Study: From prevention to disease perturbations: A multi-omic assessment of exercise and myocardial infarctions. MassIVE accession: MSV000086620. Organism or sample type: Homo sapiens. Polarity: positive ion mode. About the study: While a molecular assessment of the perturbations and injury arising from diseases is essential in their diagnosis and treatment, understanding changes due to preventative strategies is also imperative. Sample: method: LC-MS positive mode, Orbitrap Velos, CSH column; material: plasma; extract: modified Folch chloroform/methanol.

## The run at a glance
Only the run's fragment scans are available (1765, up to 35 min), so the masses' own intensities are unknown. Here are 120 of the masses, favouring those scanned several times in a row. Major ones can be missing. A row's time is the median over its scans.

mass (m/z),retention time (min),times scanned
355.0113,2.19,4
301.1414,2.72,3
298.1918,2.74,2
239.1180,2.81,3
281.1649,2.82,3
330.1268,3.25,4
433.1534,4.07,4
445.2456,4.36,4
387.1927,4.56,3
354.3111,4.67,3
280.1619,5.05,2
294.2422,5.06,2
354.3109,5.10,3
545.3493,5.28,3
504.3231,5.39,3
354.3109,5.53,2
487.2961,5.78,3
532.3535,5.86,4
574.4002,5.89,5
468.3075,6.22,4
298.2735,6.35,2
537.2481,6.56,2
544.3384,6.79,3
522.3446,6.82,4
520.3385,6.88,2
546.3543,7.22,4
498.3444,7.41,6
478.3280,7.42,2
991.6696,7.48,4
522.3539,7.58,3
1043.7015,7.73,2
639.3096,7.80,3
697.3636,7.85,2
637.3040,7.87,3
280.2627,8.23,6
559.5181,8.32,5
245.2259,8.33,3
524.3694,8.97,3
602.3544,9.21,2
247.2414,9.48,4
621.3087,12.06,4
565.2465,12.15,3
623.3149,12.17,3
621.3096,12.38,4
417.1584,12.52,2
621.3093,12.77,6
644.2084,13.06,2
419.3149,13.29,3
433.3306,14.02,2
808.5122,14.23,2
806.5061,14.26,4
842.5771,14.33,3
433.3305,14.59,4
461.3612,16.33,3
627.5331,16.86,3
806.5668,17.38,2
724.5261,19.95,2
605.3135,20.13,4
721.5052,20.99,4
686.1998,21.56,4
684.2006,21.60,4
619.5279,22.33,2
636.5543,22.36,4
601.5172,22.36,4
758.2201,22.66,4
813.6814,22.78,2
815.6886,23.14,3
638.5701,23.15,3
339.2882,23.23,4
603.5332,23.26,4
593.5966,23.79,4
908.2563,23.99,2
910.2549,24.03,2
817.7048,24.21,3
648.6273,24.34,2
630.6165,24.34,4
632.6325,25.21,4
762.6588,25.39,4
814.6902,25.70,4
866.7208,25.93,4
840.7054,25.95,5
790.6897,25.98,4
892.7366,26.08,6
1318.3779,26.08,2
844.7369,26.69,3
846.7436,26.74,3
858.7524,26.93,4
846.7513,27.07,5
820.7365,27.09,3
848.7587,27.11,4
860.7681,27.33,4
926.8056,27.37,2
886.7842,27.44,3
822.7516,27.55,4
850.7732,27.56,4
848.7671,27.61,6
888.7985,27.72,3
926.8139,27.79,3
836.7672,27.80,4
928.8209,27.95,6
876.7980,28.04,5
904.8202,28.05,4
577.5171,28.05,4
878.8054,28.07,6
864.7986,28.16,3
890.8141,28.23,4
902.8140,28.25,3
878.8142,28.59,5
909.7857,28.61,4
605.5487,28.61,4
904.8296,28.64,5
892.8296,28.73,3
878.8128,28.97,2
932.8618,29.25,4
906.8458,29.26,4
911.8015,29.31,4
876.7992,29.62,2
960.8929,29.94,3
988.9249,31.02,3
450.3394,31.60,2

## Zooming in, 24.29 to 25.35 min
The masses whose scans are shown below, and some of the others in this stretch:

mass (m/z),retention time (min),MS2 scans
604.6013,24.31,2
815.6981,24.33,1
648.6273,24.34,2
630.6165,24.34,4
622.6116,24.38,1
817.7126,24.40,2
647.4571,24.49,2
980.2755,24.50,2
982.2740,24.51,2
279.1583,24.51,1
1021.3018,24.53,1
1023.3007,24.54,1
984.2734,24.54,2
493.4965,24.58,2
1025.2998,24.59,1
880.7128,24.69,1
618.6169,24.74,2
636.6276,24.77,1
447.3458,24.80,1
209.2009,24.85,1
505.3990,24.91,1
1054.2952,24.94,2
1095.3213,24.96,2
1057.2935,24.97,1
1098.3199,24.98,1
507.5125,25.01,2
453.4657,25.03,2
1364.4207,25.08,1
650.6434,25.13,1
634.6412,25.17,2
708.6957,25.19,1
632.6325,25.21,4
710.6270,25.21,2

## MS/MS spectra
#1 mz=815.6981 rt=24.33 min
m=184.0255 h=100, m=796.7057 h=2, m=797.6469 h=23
Ion formula probably C47H96N2O6P+.

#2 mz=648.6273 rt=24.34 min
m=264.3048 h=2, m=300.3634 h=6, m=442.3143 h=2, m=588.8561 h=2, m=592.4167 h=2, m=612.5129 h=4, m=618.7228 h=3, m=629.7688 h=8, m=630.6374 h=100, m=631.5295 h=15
Ion formula probably C42H82NO3+. A better scan would help confirm this.

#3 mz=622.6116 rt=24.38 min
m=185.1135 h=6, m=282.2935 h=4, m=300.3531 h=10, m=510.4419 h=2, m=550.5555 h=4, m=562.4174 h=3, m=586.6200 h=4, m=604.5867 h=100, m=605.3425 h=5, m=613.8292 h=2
Ion formula probably C40H80NO3+. A better scan would help confirm this. Much of the strong signal is not assigned to this ion.

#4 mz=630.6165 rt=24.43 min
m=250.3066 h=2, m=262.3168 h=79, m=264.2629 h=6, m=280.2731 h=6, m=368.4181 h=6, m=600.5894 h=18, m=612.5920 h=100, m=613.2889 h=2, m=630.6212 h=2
The ion is C42H80NO2+. A better scan would help confirm this. Much of the strong signal is not assigned to this ion.

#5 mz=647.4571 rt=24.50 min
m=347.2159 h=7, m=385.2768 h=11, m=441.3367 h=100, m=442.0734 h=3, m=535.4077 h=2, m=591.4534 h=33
The ion is C42H64O3P+. A better scan would help confirm this.

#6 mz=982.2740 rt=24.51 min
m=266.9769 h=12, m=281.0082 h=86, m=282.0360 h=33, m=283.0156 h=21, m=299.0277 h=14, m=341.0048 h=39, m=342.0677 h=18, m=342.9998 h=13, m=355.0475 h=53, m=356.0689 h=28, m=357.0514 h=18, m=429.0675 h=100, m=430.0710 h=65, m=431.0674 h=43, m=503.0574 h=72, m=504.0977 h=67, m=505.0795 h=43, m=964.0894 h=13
Reads as siloxane background ion. A better scan would help confirm this. Confidence 0.93.

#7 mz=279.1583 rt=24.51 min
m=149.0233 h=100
C16H23O4+; most likely C16H22O4 as [M+H]+. No structure assigned. A better scan would help confirm this. Confidence 0.81.
Ranked candidates for C16H22O4 [M+H]+: Dibutyl phthalate, CCCCOC(=O)c1ccccc1C(=O)OCCCC (25%) | Diisobutyl phthalate, CC(C)COC(=O)c1ccccc1C(=O)OCC(C)C (7%) | Octyl hydrogen phthalate, CCCCCCCCOC(=O)c1ccccc1C(=O)O (5%) | not listed (63%)
Annotated peaks: m/z 149.0233 C8H5O3+

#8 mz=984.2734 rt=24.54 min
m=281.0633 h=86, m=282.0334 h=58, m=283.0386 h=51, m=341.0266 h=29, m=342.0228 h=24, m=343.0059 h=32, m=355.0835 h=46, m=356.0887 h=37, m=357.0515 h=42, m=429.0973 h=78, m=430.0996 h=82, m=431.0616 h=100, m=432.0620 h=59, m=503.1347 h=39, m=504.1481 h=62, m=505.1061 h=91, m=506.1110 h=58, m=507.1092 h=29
Reads as siloxane background ion. A better scan would help confirm this. Confidence 0.93.

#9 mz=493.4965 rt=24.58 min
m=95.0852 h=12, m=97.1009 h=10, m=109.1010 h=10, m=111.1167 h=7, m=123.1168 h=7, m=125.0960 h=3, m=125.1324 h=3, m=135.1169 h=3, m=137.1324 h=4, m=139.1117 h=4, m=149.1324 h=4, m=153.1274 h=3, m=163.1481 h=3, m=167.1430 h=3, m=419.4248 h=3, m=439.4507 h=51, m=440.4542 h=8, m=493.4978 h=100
Ion formula probably C33H65O2+. A better scan would help confirm this. Confidence 0.72.
Annotated peaks: m/z 493.4978 C33H65O2+ (precursor) | m/z 439.4507 C29H59O2+ | m/z 419.4248 C29H55O+ | m/z 167.1430 C11H19O+ | m/z 163.1481 C12H19+ | m/z 153.1274 C10H17O+ | m/z 149.1324 C11H17+ | m/z 139.1117 C9H15O+ | m/z 137.1324 C10H17+ | m/z 135.1169 C10H15+ | m/z 125.1324 C9H17+ | m/z 125.0960 C8H13O+ | m/z 123.1168 C9H15+ | m/z 111.1167 C8H15+ | m/z 109.1010 C8H13+ | m/z 97.1009 C7H13+ | m/z 95.0852 C7H11+

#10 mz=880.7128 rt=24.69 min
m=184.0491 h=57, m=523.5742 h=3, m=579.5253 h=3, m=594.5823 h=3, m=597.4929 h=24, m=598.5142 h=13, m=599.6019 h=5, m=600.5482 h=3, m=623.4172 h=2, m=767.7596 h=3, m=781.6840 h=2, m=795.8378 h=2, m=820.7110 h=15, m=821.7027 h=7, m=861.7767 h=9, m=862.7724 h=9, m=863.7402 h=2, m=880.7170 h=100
Ion formula probably C52H99NO7P+. A better scan would help confirm this.

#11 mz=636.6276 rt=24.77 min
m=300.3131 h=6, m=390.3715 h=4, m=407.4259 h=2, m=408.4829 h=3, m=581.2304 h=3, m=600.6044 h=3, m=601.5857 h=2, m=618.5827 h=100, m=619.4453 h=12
Ion formula probably C41H82NO3+. Much of the strong signal is not assigned to this ion.

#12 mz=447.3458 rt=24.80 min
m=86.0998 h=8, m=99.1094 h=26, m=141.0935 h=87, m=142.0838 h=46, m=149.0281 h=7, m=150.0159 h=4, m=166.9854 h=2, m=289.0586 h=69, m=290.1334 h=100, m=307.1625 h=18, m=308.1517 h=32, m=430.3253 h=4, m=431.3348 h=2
Ion formula probably C28H47O4+. A better scan would help confirm this. Much of the strong signal is not assigned to this ion.

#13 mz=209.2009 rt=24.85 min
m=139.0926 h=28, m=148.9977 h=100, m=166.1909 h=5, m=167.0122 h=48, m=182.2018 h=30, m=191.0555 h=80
The ion is C13H25N2+. A better scan would help confirm this. Much of the strong signal is not assigned to this ion.

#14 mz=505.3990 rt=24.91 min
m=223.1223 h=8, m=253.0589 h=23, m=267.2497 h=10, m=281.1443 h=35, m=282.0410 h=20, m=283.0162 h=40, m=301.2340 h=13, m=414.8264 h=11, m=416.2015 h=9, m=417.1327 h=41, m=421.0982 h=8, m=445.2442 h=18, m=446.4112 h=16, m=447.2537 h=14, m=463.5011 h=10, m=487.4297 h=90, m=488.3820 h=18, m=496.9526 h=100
Ion formula probably C30H53N2O4+. A better scan would help confirm this. Much of the strong signal is not assigned to this ion.

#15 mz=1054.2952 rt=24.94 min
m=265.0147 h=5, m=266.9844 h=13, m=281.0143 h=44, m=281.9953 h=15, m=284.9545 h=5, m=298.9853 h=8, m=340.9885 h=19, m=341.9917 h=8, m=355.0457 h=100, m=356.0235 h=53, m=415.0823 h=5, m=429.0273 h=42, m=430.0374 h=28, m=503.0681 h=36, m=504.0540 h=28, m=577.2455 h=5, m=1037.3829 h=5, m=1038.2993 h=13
Reads as siloxane background ion. A better scan would help confirm this. Confidence 0.93.

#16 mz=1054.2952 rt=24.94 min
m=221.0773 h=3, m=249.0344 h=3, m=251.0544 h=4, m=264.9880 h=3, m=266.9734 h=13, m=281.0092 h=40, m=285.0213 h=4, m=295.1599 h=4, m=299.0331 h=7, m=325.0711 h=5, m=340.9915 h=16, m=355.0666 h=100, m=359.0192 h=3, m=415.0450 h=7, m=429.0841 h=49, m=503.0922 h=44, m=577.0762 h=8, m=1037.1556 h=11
Reads as siloxane background ion. A better scan would help confirm this. Confidence 0.93.

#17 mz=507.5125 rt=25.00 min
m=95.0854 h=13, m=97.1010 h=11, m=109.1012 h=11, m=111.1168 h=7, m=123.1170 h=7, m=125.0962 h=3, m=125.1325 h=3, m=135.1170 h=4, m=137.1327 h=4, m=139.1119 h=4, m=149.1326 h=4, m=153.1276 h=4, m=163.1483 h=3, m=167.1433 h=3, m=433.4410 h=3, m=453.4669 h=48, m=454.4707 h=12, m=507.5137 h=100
Ion formula probably C34H67O2+. Confidence 0.52.
Annotated peaks: m/z 507.5137 C34H67O2+ (precursor) | m/z 453.4669 C30H61O2+ | m/z 433.4410 C30H57O+ | m/z 167.1433 C11H19O+ | m/z 163.1483 C12H19+ | m/z 153.1276 C10H17O+ | m/z 149.1326 C11H17+ | m/z 139.1119 C9H15O+ | m/z 137.1327 C10H17+ | m/z 135.1170 C10H15+ | m/z 125.1325 C9H17+ | m/z 125.0962 C8H13O+ | m/z 123.1170 C9H15+ | m/z 111.1168 C8H15+ | m/z 109.1012 C8H13+ | m/z 97.1010 C7H13+ | m/z 95.0854 C7H11+

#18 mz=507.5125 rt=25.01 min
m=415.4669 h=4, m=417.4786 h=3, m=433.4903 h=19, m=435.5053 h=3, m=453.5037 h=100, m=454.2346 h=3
Ranked ion formulas (unconfirmed): C34H67O2+, score 0.29.

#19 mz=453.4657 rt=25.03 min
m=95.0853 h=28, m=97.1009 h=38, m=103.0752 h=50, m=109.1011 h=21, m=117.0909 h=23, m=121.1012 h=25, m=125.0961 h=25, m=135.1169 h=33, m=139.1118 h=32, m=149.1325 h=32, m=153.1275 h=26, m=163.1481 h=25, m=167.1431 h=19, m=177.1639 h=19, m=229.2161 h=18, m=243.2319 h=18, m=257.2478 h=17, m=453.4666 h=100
Ion formula probably C30H61O2+. Confidence 0.81. Class: Fatty Acyls.
Annotated peaks: m/z 453.4666 C30H61O2+ (precursor) | m/z 257.2478 C16H33O2+ | m/z 243.2319 C15H31O2+ | m/z 229.2161 C14H29O2+ | m/z 177.1639 C13H21+ | m/z 167.1431 C11H19O+ | m/z 163.1481 C12H19+ | m/z 153.1275 C10H17O+ | m/z 149.1325 C11H17+ | m/z 139.1118 C9H15O+ | m/z 135.1169 C10H15+ | m/z 125.0961 C8H13O+ | m/z 121.1012 C9H13+ | m/z 117.0909 C6H13O2+ | m/z 109.1011 C8H13+ | m/z 103.0752 C5H11O2+ | m/z 97.1009 C7H13+ | m/z 95.0853 C7H11+

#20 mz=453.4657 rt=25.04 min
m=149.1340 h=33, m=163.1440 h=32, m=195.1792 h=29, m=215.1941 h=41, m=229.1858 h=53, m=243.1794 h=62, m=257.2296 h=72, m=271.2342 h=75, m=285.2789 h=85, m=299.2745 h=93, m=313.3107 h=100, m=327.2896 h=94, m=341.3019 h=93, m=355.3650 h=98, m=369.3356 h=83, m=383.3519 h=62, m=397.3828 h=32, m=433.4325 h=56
C30H61O2+; most likely C30H60O2 as [M+H]+. No structure assigned. Much of the strong signal is not assigned to this ion.

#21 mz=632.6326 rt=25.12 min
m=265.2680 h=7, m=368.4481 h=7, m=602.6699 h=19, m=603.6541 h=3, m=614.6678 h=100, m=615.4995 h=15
The ion is C42H82NO2+. A better scan would help confirm this. Much of the strong signal is not assigned to this ion.

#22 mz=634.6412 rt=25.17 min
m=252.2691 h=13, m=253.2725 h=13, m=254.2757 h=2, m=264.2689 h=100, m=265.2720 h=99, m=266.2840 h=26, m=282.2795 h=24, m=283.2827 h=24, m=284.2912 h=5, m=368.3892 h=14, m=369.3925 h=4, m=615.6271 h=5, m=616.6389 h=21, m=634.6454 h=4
Reads as inorganic or metal-containing ion. A better scan would help confirm this. Confidence 0.78.

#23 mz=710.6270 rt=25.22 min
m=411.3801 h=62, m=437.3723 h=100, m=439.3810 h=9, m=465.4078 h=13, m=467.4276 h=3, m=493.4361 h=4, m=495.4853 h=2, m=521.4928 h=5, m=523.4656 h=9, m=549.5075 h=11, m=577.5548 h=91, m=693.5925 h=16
The ion is C43H84NO6+. A better scan would help confirm this.

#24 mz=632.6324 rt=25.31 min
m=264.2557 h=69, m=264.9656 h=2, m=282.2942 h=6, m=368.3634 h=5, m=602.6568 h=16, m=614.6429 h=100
The ion is C42H82NO2+. A better scan would help confirm this. Much of the strong signal is not assigned to this ion.

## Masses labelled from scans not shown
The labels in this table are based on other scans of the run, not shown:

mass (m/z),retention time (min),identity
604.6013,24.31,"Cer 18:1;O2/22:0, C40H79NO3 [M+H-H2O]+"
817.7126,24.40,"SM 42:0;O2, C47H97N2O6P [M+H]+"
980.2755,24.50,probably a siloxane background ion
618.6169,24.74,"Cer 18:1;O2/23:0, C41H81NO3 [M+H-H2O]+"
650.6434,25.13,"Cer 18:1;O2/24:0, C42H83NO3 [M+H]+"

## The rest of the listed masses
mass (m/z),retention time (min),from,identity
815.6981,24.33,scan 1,tentatively C47H96N2O6P+
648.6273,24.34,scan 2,tentatively C42H82NO3+
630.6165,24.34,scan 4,probably C42H80NO2+ (the spectrum may be mixed)
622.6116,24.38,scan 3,tentatively C40H80NO3+ (the spectrum may be mixed)
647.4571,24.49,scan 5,probably C42H64O3P+
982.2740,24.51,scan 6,probably a siloxane background ion
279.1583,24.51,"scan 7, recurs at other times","probably C16H22O4 [M+H]+ (perhaps background, or a peak's tail)"
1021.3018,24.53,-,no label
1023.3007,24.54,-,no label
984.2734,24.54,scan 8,probably a siloxane background ion
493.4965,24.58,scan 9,tentatively C33H65O2+
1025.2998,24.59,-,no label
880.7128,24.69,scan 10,tentatively C52H99NO7P+
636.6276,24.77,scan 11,tentatively C41H82NO3+ (the spectrum may be mixed)
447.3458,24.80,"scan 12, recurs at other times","tentatively C28H47O4+ (the spectrum may be mixed) (perhaps background, or a peak's tail)"
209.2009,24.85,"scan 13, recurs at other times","probably C13H25N2+ (the spectrum may be mixed) (perhaps background, or a peak's tail)"
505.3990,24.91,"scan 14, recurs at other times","tentatively C30H53N2O4+ (the spectrum may be mixed) (perhaps background, or a peak's tail)"
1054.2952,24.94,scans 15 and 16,probably a siloxane background ion
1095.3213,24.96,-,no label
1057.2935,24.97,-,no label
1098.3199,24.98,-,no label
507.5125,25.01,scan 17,tentatively C34H67O2+
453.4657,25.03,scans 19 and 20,probably C30H60O2 [M+H]+ (the spectrum may be mixed)
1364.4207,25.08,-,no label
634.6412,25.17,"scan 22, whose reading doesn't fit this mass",no label
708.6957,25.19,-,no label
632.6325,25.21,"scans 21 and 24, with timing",probably [M+H-H2O]+ of the molecule that gives 650.6434 (Cer 18:1;O2/24:0)
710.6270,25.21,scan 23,probably C43H84NO6+

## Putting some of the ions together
- At 25.13 min, 2 masses probably come from one molecule, Cer 18:1;O2/24:0 (C42H83NO3): 650.6434 [M+H]+ and 632.6325 [M+H-H2O]+.